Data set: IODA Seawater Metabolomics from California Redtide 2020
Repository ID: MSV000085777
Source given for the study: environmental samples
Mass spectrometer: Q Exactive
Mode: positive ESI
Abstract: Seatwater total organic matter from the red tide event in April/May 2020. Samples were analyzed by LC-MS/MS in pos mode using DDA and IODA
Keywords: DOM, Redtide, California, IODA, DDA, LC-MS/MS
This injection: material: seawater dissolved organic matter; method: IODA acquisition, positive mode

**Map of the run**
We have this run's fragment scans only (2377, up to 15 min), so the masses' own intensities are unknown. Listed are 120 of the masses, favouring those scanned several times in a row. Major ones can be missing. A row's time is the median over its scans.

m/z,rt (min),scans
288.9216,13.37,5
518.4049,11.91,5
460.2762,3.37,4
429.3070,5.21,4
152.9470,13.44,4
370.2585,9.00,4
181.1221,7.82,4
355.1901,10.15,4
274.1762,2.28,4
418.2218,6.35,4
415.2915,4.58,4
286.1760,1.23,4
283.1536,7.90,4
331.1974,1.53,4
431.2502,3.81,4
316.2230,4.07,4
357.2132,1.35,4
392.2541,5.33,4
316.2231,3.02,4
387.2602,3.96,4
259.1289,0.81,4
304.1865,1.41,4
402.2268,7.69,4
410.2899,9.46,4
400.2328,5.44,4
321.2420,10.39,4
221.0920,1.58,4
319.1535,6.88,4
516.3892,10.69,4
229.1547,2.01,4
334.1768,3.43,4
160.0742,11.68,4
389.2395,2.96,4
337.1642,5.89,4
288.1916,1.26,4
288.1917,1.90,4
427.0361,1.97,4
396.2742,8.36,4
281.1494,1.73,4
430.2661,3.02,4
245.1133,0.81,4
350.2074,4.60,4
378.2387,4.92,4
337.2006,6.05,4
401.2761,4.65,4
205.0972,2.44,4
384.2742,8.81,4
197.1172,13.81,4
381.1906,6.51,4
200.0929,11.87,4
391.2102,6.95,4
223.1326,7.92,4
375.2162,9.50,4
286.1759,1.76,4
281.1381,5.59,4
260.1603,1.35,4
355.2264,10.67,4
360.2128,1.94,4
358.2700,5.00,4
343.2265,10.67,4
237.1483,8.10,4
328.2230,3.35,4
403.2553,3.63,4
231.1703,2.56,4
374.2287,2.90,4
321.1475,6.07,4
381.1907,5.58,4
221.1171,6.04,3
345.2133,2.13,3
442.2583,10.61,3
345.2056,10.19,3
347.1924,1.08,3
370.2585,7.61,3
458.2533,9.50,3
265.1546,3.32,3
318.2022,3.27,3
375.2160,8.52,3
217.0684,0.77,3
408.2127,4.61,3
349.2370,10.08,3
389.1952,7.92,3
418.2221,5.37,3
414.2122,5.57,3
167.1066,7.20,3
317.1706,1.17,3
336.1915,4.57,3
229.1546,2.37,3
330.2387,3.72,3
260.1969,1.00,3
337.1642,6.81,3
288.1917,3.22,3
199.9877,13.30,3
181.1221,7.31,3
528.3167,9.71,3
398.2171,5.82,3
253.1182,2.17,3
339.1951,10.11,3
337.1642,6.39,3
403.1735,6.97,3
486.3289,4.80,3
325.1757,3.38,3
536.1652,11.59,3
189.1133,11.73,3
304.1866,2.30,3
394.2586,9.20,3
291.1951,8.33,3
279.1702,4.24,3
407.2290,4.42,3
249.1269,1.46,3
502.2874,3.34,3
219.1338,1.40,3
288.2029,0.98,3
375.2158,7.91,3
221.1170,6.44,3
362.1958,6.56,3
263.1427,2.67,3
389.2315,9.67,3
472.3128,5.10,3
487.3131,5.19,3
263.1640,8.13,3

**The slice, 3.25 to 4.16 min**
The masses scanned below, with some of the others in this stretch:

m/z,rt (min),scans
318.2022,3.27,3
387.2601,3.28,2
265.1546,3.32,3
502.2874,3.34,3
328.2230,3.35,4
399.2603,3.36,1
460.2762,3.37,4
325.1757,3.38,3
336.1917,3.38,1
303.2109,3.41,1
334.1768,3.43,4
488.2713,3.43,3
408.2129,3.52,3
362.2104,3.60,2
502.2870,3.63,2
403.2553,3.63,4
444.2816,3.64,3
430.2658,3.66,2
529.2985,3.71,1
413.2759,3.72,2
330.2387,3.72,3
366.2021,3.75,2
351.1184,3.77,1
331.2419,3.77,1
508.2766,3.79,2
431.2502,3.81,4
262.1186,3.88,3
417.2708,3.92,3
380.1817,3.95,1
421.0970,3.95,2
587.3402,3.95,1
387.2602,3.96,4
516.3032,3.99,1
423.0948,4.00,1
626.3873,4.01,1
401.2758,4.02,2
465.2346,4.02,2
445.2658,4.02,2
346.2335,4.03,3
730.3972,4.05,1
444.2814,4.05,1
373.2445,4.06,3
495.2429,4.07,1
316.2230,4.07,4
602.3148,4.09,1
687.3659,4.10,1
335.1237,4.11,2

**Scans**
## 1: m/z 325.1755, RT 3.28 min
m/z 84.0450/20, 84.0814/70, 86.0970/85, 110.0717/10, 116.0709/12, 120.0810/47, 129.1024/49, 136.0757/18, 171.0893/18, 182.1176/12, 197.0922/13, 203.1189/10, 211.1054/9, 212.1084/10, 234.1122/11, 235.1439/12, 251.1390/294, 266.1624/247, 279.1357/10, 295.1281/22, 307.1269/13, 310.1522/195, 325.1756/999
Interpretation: Ion formula probably C16H25N2O5+. This scan alone may not settle the call.
Assigned peaks: 325.1756 precursor | 310.1522 C15H22N2O5+• | 295.1281 C14H19N2O5+ loss of C2H6 | 266.1624 C14H22N2O3+• | 251.1390 C13H19N2O3+ loss of C3H6O2 | 235.1439 C13H19N2O2+ loss of C3H6O3 | 197.0922 C9H13N2O3+ | 182.1176 C10H16NO2+ | 136.0757 C8H10NO+ | 129.1024 C6H13N2O+ | 120.0810 C8H10N+ | 86.0970 C5H12N+ | 84.0814 C5H10N+ | 84.0450 C4H6NO+
Candidates for C16H24N2O5 [M+H]+, with the chance of each: COC1=C(NC2=CCCCC2)CC(O)(CO)CC1=NCC(=O)O (in silico) 10% | something else 90%

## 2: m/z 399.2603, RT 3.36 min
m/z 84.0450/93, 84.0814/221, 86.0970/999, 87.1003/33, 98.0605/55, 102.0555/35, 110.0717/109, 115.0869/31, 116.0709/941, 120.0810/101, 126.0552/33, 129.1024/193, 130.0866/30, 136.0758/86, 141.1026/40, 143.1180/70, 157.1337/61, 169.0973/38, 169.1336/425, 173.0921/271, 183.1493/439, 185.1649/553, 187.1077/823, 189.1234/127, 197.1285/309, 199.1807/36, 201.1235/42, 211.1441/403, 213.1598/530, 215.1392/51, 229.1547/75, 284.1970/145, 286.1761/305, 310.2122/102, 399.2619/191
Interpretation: [M+H]+ of C19H34N4O5; a weak lead is CCC(C)C(N)C(=O)NC(C)C(=O)NC(C(=O)N1CCCC1C(=O)O)C(C)C or something close to it. Class: Polypeptides.
Assigned peaks: 399.2619 precursor | 310.2122 C16H28N3O3+ loss of C3H7NO2 | 286.1761 C13H24N3O4+ | 284.1970 C14H26N3O3+ | 229.1547 C11H21N2O3+ | 215.1392 C10H19N2O3+ | 213.1598 C11H21N2O2+ | 211.1441 C11H19N2O2+ | 201.1235 C9H17N2O3+ | 197.1285 C10H17N2O2+ | 189.1234 C8H17N2O3+ | 187.1077 C8H15N2O3+ | 185.1649 C10H21N2O+ | 183.1493 C10H19N2O+ | 173.0921 C7H13N2O3+ | 169.1336 C9H17N2O+ | 157.1337 C8H17N2O+ | 143.1180 C7H15N2O+ | 141.1026 C7H13N2O+ | 136.0758 C8H10NO+ | 129.1024 C6H13N2O+ | 120.0810 C8H10N+ | 116.0709 C5H10NO2+ | 110.0717 C5H8N3+ | 98.0605 C5H8NO+ | 86.0970 C5H12N+ | 84.0814 C5H10N+ | 84.0450 C4H6NO+

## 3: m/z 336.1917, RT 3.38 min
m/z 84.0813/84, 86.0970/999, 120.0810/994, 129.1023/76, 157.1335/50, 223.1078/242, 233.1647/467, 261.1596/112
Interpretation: [M+H]+ of C17H25N3O4; a weak lead is Leu-Phe-Gly, CC(C)CC(N)C(=O)NC(Cc1ccccc1)C(=O)NCC(=O)O or something close to it. Class: Polypeptides.
Assigned peaks: 261.1596 C15H21N2O2+ loss of C2H5NO2 | 233.1647 C14H21N2O+ | 223.1078 C11H15N2O3+ | 157.1335 C8H17N2O+ | 129.1023 C6H13N2O+ | 120.0810 C8H10N+ | 86.0970 C5H12N+ | 84.0813 C5H10N+
Candidates for C17H25N3O4 [M+H]+, with the chance of each: Leu-Phe-Gly, CC(C)CC(N)C(=O)NC(Cc1ccccc1)C(=O)NCC(=O)O 38% | Ile-Phe-Gly, CCC(C)C(N)C(=O)NC(Cc1ccccc1)C(=O)NCC(=O)O 7% | something else 55%

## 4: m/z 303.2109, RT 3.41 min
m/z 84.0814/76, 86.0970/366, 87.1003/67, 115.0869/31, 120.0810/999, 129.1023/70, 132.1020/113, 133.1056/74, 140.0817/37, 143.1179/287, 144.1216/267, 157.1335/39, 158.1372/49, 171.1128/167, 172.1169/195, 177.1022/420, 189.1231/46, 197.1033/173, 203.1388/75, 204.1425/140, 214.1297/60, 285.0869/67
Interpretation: Likely formula C14H27N3O4 ([M+H]+, ion C14H28N3O4+). What was isolated is the M+1 isotope of that ion.

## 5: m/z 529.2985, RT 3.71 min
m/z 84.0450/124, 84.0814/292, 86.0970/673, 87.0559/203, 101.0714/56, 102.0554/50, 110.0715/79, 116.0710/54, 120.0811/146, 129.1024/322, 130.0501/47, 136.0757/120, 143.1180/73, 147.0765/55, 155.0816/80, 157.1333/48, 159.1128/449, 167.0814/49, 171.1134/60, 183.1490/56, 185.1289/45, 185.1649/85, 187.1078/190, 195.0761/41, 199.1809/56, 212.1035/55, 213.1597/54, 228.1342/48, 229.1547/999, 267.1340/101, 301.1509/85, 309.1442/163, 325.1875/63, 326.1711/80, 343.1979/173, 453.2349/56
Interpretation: Small ions: 171.1134 C8H15N2O2+, 159.1128 C7H15N2O2+, 155.0816 C7H11N2O2+, 147.0765 C5H11N2O3+, 143.1180 C7H15N2O+, 136.0757 C8H10NO+, 129.1024 C6H13N2O+, 120.0811 C8H10N+, 116.0710 C5H10NO2+, 110.0715 C5H8N3+, 102.0554 C4H8NO2+, 101.0714 C4H9N2O+, 87.0559 C3H7N2O+, 86.0970 C5H12N+, 84.0814 C5H10N+, 84.0450 C4H6NO+. Often a marker: 86.0970 (leucine or isoleucine immonium), 84.0814 (lysine or pipecolate immonium); isomers are possible.

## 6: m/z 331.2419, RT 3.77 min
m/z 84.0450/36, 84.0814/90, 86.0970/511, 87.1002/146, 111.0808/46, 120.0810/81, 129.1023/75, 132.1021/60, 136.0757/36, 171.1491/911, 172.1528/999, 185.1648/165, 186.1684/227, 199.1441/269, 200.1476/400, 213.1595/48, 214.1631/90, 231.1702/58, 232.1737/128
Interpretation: Small ions: 171.1491 C9H19N2O+, 132.1021 C6H14NO2+, 129.1023 C6H13N2O+, 120.0810 C8H10N+, 86.0970 C5H12N+, 84.0814 C5H10N+. Often a marker: 86.0970 (leucine or isoleucine immonium); isomers are possible.

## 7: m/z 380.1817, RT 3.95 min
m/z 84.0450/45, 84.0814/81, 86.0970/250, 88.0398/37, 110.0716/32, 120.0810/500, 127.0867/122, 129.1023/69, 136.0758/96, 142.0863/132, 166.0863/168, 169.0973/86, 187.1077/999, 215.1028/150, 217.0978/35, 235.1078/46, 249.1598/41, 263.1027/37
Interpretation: [M+H]+ of C18H25N3O6; probably Asp-Val-Phe, CC(C)C(NC(=O)C(N)CC(=O)O)C(=O)NC(Cc1ccccc1)C(=O)O or a near isomer. Class: Polypeptides.
Assigned peaks: 249.1598 C14H21N2O2+ | 235.1078 C12H15N2O3+ | 215.1028 C9H15N2O4+ | 187.1077 C8H15N2O3+ | 169.0973 C8H13N2O2+ | 166.0863 C9H12NO2+ | 142.0863 C7H12NO2+ | 136.0758 C8H10NO+ | 129.1023 C6H13N2O+ | 127.0867 C6H11N2O+ | 120.0810 C8H10N+ | 86.0970 C5H12N+ | 84.0814 C5H10N+ | 84.0450 C4H6NO+

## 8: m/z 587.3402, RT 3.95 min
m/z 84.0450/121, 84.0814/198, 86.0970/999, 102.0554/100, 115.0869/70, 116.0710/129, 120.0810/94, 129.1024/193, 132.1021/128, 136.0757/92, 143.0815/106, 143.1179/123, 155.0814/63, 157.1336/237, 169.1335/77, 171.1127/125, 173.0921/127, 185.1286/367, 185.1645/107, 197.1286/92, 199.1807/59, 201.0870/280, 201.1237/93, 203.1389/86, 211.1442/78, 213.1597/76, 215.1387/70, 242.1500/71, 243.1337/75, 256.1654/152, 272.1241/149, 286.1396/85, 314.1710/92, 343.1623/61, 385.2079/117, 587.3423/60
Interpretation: Ion formula probably C26H47N6O9+.
Assigned peaks: 587.3423 precursor | 385.2079 C17H29N4O6+ | 343.1623 C14H23N4O6+ | 314.1710 C14H24N3O5+ | 286.1396 C12H20N3O5+ | 272.1241 C11H18N3O5+ | 256.1654 C12H22N3O3+ | 243.1337 C11H19N2O4+ | 242.1500 C11H20N3O3+ | 215.1387 C10H19N2O3+ | 213.1597 C11H21N2O2+ | 211.1442 C11H19N2O2+ | 203.1389 C9H19N2O3+ | 201.1237 C9H17N2O3+ | 201.0870 C8H13N2O4+ | 199.1807 C11H23N2O+ | 197.1286 C10H17N2O2+ | 185.1645 C10H21N2O+ | 185.1286 C9H17N2O2+ | 173.0921 C7H13N2O3+ | 171.1127 C8H15N2O2+ | 169.1335 C9H17N2O+ | 157.1336 C8H17N2O+ | 155.0814 C7H11N2O2+ | 143.1179 C7H15N2O+ | 143.0815 C6H11N2O2+ | 136.0757 C8H10NO+ | 132.1021 C6H14NO2+ | 129.1024 C6H13N2O+ | 120.0810 C8H10N+ | 116.0710 C5H10NO2+ | 115.0869 C5H11N2O+ | 102.0554 C4H8NO2+ | 86.0970 C5H12N+ | 84.0814 C5H10N+ | 84.0450 C4H6NO+

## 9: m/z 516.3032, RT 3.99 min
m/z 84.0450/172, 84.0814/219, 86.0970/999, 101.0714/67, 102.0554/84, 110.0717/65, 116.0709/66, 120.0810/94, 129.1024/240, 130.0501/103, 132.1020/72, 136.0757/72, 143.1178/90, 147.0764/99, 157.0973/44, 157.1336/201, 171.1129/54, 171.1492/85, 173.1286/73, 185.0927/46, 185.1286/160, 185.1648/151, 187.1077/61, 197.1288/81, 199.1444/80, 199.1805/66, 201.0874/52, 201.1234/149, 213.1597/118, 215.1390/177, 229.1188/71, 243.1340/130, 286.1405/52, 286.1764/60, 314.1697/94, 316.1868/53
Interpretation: Likely formula C23H41N5O8 ([M+H]+, ion C23H42N5O8+). This scan alone may not settle the call.
Assigned peaks: 316.1868 C14H26N3O5+ | 286.1764 C13H24N3O4+ | 286.1405 C12H20N3O5+ | 243.1340 C11H19N2O4+ | 229.1188 C10H17N2O4+ | 215.1390 C10H19N2O3+ | 213.1597 C11H21N2O2+ | 201.1234 C9H17N2O3+ | 201.0874 C8H13N2O4+ | 199.1805 C11H23N2O+ | 199.1444 C10H19N2O2+ | 197.1288 C10H17N2O2+ | 187.1077 C8H15N2O3+ | 185.1648 C10H21N2O+ | 185.1286 C9H17N2O2+ | 185.0927 C8H13N2O3+ | 173.1286 C8H17N2O2+ | 171.1492 C9H19N2O+ | 171.1129 C8H15N2O2+ | 157.1336 C8H17N2O+ | 157.0973 C7H13N2O2+ | 147.0764 C5H11N2O3+ | 143.1178 C7H15N2O+ | 136.0757 C8H10NO+ | 132.1020 C6H14NO2+ | 130.0501 C5H8NO3+ | 129.1024 C6H13N2O+ | 120.0810 C8H10N+ | 116.0709 C5H10NO2+ | 110.0717 C5H8N3+ | 102.0554 C4H8NO2+ | 101.0714 C4H9N2O+ | 86.0970 C5H12N+ | 84.0814 C5H10N+ | 84.0450 C4H6NO+

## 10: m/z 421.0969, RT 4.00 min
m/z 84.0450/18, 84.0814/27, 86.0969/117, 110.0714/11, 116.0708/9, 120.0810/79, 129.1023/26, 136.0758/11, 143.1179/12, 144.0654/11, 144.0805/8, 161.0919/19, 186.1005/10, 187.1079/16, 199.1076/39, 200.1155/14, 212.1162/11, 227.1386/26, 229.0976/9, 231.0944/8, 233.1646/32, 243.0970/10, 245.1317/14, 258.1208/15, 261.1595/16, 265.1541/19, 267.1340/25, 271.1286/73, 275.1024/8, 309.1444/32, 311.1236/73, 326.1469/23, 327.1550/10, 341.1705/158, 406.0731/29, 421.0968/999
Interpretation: Small ions: 161.0919 C6H13N2O3+, 144.0654 C6H10NO3+, 143.1179 C7H15N2O+, 136.0758 C8H10NO+, 129.1023 C6H13N2O+, 120.0810 C8H10N+, 116.0708 C5H10NO2+, 110.0714 C5H8N3+, 86.0969 C5H12N+, 84.0814 C5H10N+, 84.0450 C4H6NO+. Often a marker: 120.0810 (phenylalanine immonium), 86.0969 (leucine or isoleucine immonium), 84.0814 (lysine or pipecolate immonium); isomers are possible.

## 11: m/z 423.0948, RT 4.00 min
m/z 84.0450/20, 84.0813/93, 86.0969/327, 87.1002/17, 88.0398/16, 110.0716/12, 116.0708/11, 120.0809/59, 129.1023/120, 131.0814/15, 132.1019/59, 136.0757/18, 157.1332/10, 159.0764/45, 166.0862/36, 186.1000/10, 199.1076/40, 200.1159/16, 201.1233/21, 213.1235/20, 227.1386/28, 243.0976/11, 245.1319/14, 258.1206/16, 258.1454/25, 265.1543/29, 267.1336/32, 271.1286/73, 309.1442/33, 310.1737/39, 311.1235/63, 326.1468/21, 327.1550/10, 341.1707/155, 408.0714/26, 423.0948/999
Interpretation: Small ions: 159.0764 C6H11N2O3+, 136.0757 C8H10NO+, 132.1019 C6H14NO2+, 129.1023 C6H13N2O+, 120.0809 C8H10N+, 86.0969 C5H12N+, 84.0813 C5H10N+, 84.0450 C4H6NO+. Often a marker: 120.0809 (phenylalanine immonium), 86.0969 (leucine or isoleucine immonium), 84.0813 (lysine or pipecolate immonium); isomers are possible.

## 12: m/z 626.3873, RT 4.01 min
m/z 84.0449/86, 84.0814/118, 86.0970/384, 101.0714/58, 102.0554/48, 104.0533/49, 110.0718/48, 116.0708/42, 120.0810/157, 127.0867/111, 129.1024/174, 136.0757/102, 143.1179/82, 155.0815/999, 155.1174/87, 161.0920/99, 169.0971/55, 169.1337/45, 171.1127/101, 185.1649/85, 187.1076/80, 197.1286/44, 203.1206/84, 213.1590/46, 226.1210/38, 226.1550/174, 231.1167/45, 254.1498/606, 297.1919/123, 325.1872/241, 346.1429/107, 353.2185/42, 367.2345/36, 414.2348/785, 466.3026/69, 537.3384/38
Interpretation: Ion formula probably C29H52N7O8+.
Assigned peaks: 466.3026 C23H40N5O5+ | 414.2348 C18H32N5O6+ | 254.1498 C12H20N3O3+ | 231.1167 C18H15+ | 226.1550 C11H20N3O2+ | 197.1286 C10H17N2O2+ | 187.1076 C8H15N2O3+ | 185.1649 C10H21N2O+ | 171.1127 C8H15N2O2+ | 169.1337 C9H17N2O+ | 169.0971 C8H13N2O2+ | 161.0920 C6H13N2O3+ | 155.1174 C8H15N2O+ | 155.0815 C7H11N2O2+ | 143.1179 C7H15N2O+ | 136.0757 C8H10NO+ | 129.1024 C6H13N2O+ | 127.0867 C6H11N2O+ | 120.0810 C8H10N+ | 116.0708 C5H10NO2+ | 110.0718 C5H8N3+ | 102.0554 C4H8NO2+ | 101.0714 C4H9N2O+ | 86.0970 C5H12N+ | 84.0814 C5H10N+ | 84.0449 C4H6NO+

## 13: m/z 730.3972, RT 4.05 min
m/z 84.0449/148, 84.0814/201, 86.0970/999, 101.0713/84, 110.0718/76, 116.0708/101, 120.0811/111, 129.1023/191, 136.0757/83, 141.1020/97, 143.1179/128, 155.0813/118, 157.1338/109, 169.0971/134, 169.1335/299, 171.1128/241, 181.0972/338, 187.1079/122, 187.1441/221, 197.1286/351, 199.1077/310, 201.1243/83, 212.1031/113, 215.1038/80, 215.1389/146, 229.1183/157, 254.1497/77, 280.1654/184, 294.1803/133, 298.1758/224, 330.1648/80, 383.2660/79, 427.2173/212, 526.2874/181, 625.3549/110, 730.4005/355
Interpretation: Likely formula C32H55N7O12 ([M+H]+, ion C32H56N7O12+).
Assigned peaks: 730.4005 precursor | 625.3549 C29H49N6O9+ | 427.2173 C18H35O11+ | 383.2660 C19H35N4O4+ | 298.1758 C14H24N3O4+ | 294.1803 C13H22N6O2+• | 280.1654 C14H22N3O3+ | 254.1497 C12H20N3O3+ | 229.1183 C10H17N2O4+ | 215.1389 C10H19N2O3+ | 212.1031 C9H14N3O3+ | 201.1243 C9H17N2O3+ | 199.1077 C9H15N2O3+ | 197.1286 C10H17N2O2+ | 187.1441 C9H19N2O2+ | 187.1079 C8H15N2O3+ | 181.0972 C9H13N2O2+ | 171.1128 C8H15N2O2+ | 169.1335 C9H17N2O+ | 169.0971 C8H13N2O2+ | 157.1338 C8H17N2O+ | 155.0813 C7H11N2O2+ | 143.1179 C7H15N2O+ | 141.1020 C7H13N2O+ | 136.0757 C8H10NO+ | 129.1023 C6H13N2O+ | 120.0811 C8H10N+ | 116.0708 C5H10NO2+ | 110.0718 C5H8N3+ | 101.0713 C4H9N2O+ | 86.0970 C5H12N+ | 84.0814 C5H10N+ | 84.0449 C4H6NO+

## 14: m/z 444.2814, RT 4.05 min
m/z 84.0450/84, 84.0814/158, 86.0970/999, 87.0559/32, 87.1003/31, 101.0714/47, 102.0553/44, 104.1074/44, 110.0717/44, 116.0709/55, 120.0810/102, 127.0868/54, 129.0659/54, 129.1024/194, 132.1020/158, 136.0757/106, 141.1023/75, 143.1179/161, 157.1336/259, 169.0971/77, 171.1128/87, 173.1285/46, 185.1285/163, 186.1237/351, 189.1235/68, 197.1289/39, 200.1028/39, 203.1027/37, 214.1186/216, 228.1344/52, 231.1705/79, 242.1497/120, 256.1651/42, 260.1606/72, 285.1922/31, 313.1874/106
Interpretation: Likely formula C20H37N5O6 ([M+H]+, ion C20H38N5O6+).
Assigned peaks: 313.1874 C14H25N4O4+ | 260.1606 C11H22N3O4+ | 256.1651 C12H22N3O3+ | 242.1497 C11H20N3O3+ | 231.1705 C11H23N2O3+ | 228.1344 C10H18N3O3+ | 214.1186 C9H16N3O3+ | 189.1235 C8H17N2O3+ | 186.1237 C8H16N3O2+ | 185.1285 C9H17N2O2+ | 173.1285 C8H17N2O2+ | 171.1128 C8H15N2O2+ | 169.0971 C8H13N2O2+ | 157.1336 C8H17N2O+ | 143.1179 C7H15N2O+ | 141.1023 C7H13N2O+ | 136.0757 C8H10NO+ | 132.1020 C6H14NO2+ | 129.1024 C6H13N2O+ | 129.0659 C5H9N2O2+ | 127.0868 C6H11N2O+ | 120.0810 C8H10N+ | 116.0709 C5H10NO2+ | 110.0717 C5H8N3+ | 104.1074 C5H14NO+ | 102.0553 C4H8NO2+ | 101.0714 C4H9N2O+ | 86.0970 C5H12N+ | 84.0814 C5H10N+ | 84.0450 C4H6NO+

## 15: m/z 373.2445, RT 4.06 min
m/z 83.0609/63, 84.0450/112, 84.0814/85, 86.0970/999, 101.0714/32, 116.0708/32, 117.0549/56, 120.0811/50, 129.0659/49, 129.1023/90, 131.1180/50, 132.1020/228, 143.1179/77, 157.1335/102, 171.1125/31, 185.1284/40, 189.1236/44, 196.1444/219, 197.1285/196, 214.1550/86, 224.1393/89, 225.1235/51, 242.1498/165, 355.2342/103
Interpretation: [M+H]+ of C17H32N4O5; a weak lead is Gln-Leu-Ile, CCC(C)C(NC(=O)C(CC(C)C)NC(=O)C(N)CCC(N)=O)C(=O)O or something close to it. Class: Carboxylic acids and derivatives.
Assigned peaks: 355.2342 C17H31N4O4+ loss of H2O | 242.1498 C11H20N3O3+ | 225.1235 C11H17N2O3+ | 224.1393 C11H18N3O2+ | 214.1550 C10H20N3O2+ | 197.1285 C10H17N2O2+ | 196.1444 C10H18N3O+ | 189.1236 C8H17N2O3+ | 185.1284 C9H17N2O2+ | 157.1335 C8H17N2O+ | 143.1179 C7H15N2O+ | 132.1020 C6H14NO2+ | 131.1180 C6H15N2O+ | 129.1023 C6H13N2O+ | 129.0659 C5H9N2O2+ | 120.0811 C8H10N+ | 117.0549 C5H9O3+ | 86.0970 C5H12N+ | 84.0814 C5H10N+ | 84.0450 C4H6NO+ | 83.0609 C4H7N2+

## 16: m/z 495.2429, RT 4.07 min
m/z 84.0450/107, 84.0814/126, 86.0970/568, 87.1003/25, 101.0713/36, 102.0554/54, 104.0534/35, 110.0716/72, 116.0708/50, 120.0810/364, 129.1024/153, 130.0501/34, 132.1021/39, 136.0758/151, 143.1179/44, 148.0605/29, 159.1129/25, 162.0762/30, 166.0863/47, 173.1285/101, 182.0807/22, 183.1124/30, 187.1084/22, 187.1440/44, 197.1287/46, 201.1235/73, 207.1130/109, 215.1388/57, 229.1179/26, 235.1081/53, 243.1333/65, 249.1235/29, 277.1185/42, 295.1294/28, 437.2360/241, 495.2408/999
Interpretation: Small ions: 173.1285 C8H17N2O2+, 162.0762 C6H12NO4+, 148.0605 C5H10NO4+, 143.1179 C7H15N2O+, 136.0758 C8H10NO+, 132.1021 C6H14NO2+, 130.0501 C5H8NO3+, 129.1024 C6H13N2O+, 120.0810 C8H10N+, 116.0708 C5H10NO2+, 110.0716 C5H8N3+, 102.0554 C4H8NO2+, 101.0713 C4H9N2O+, 86.0970 C5H12N+, 84.0814 C5H10N+, 84.0450 C4H6NO+. Often a marker: 136.0758 (tyrosine immonium), 120.0810 (phenylalanine immonium), 86.0970 (leucine or isoleucine immonium); isomers are possible.

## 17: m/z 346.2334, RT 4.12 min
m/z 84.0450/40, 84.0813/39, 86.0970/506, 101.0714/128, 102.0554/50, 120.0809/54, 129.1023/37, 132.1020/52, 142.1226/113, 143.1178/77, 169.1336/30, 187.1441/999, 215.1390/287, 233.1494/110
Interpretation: Likely formula C16H31N3O5 ([M+H]+, ion C16H32N3O5+). Class: Polypeptides.
Assigned peaks: 233.1494 C10H21N2O4+ | 215.1390 C10H19N2O3+ | 187.1441 C9H19N2O2+ | 143.1178 C7H15N2O+ | 142.1226 C8H16NO+ | 132.1020 C6H14NO2+ | 120.0809 C8H10N+ | 102.0554 C4H8NO2+ | 101.0714 C4H9N2O+ | 86.0970 C5H12N+
Candidates for C16H31N3O5 [M+H]+, with the chance of each: Thr-Ile-Ile, CCC(C)C(NC(=O)C(NC(=O)C(N)C(C)O)C(C)CC)C(=O)O 13% | Thr-Ile-Leu, CCC(C)C(NC(=O)C(N)C(C)O)C(=O)NC(CC(C)C)C(=O)O 7% | Thr-Leu-Ile, CCC(C)C(NC(=O)C(CC(C)C)NC(=O)C(N)C(C)O)C(=O)O 5% | something else 75%

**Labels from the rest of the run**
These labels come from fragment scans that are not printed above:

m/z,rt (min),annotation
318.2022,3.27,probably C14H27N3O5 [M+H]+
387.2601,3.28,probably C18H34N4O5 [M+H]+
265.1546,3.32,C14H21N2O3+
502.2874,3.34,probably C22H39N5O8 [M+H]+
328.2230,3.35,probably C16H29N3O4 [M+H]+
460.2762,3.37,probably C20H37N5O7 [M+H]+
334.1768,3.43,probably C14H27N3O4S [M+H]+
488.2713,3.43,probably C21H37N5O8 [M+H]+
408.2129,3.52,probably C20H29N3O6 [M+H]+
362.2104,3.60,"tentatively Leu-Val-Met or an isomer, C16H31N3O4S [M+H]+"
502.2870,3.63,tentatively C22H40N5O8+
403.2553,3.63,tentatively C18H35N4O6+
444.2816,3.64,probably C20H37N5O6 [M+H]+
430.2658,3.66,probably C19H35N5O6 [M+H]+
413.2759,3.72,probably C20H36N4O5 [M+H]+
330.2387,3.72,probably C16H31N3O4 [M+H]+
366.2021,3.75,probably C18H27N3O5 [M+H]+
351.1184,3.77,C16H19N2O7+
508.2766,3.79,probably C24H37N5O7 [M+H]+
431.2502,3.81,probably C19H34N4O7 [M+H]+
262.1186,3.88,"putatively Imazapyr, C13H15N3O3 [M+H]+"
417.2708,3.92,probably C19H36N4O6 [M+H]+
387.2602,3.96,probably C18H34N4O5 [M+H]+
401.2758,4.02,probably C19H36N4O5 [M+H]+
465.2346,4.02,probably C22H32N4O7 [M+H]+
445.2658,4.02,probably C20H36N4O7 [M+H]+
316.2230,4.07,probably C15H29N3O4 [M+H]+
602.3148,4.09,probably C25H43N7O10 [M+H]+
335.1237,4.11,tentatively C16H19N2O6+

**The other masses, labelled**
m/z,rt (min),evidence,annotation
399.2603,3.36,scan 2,"tentatively CCC(C)C(N)C(=O)NC(C)C(=O)NC(C(=O)N1CCCC1C(=O)O)C(C)C or an isomer, C19H34N4O5 [M+H]+"
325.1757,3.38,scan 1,tentatively C16H25N2O5+
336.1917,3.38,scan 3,"tentatively Leu-Phe-Gly or an isomer, C17H25N3O4 [M+H]+"
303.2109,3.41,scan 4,perhaps an isotope peak of C14H28N3O4+
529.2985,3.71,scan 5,unknown
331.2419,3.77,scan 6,unknown
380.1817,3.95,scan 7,"likely Asp-Val-Phe or an isomer, C18H25N3O6 [M+H]+"
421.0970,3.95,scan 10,unknown
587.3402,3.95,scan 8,tentatively C26H47N6O9+
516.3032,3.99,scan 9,probably C23H41N5O8 [M+H]+
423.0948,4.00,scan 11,unknown
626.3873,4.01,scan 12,tentatively C29H52N7O8+
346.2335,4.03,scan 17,probably C16H31N3O5 [M+H]+
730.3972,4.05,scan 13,probably C32H55N7O12 [M+H]+
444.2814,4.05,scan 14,probably C20H37N5O6 [M+H]+
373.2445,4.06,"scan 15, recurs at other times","tentatively Gln-Leu-Ile or an isomer, C17H32N4O5 [M+H]+ (perhaps background, or a peak's tail)"
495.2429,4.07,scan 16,unknown
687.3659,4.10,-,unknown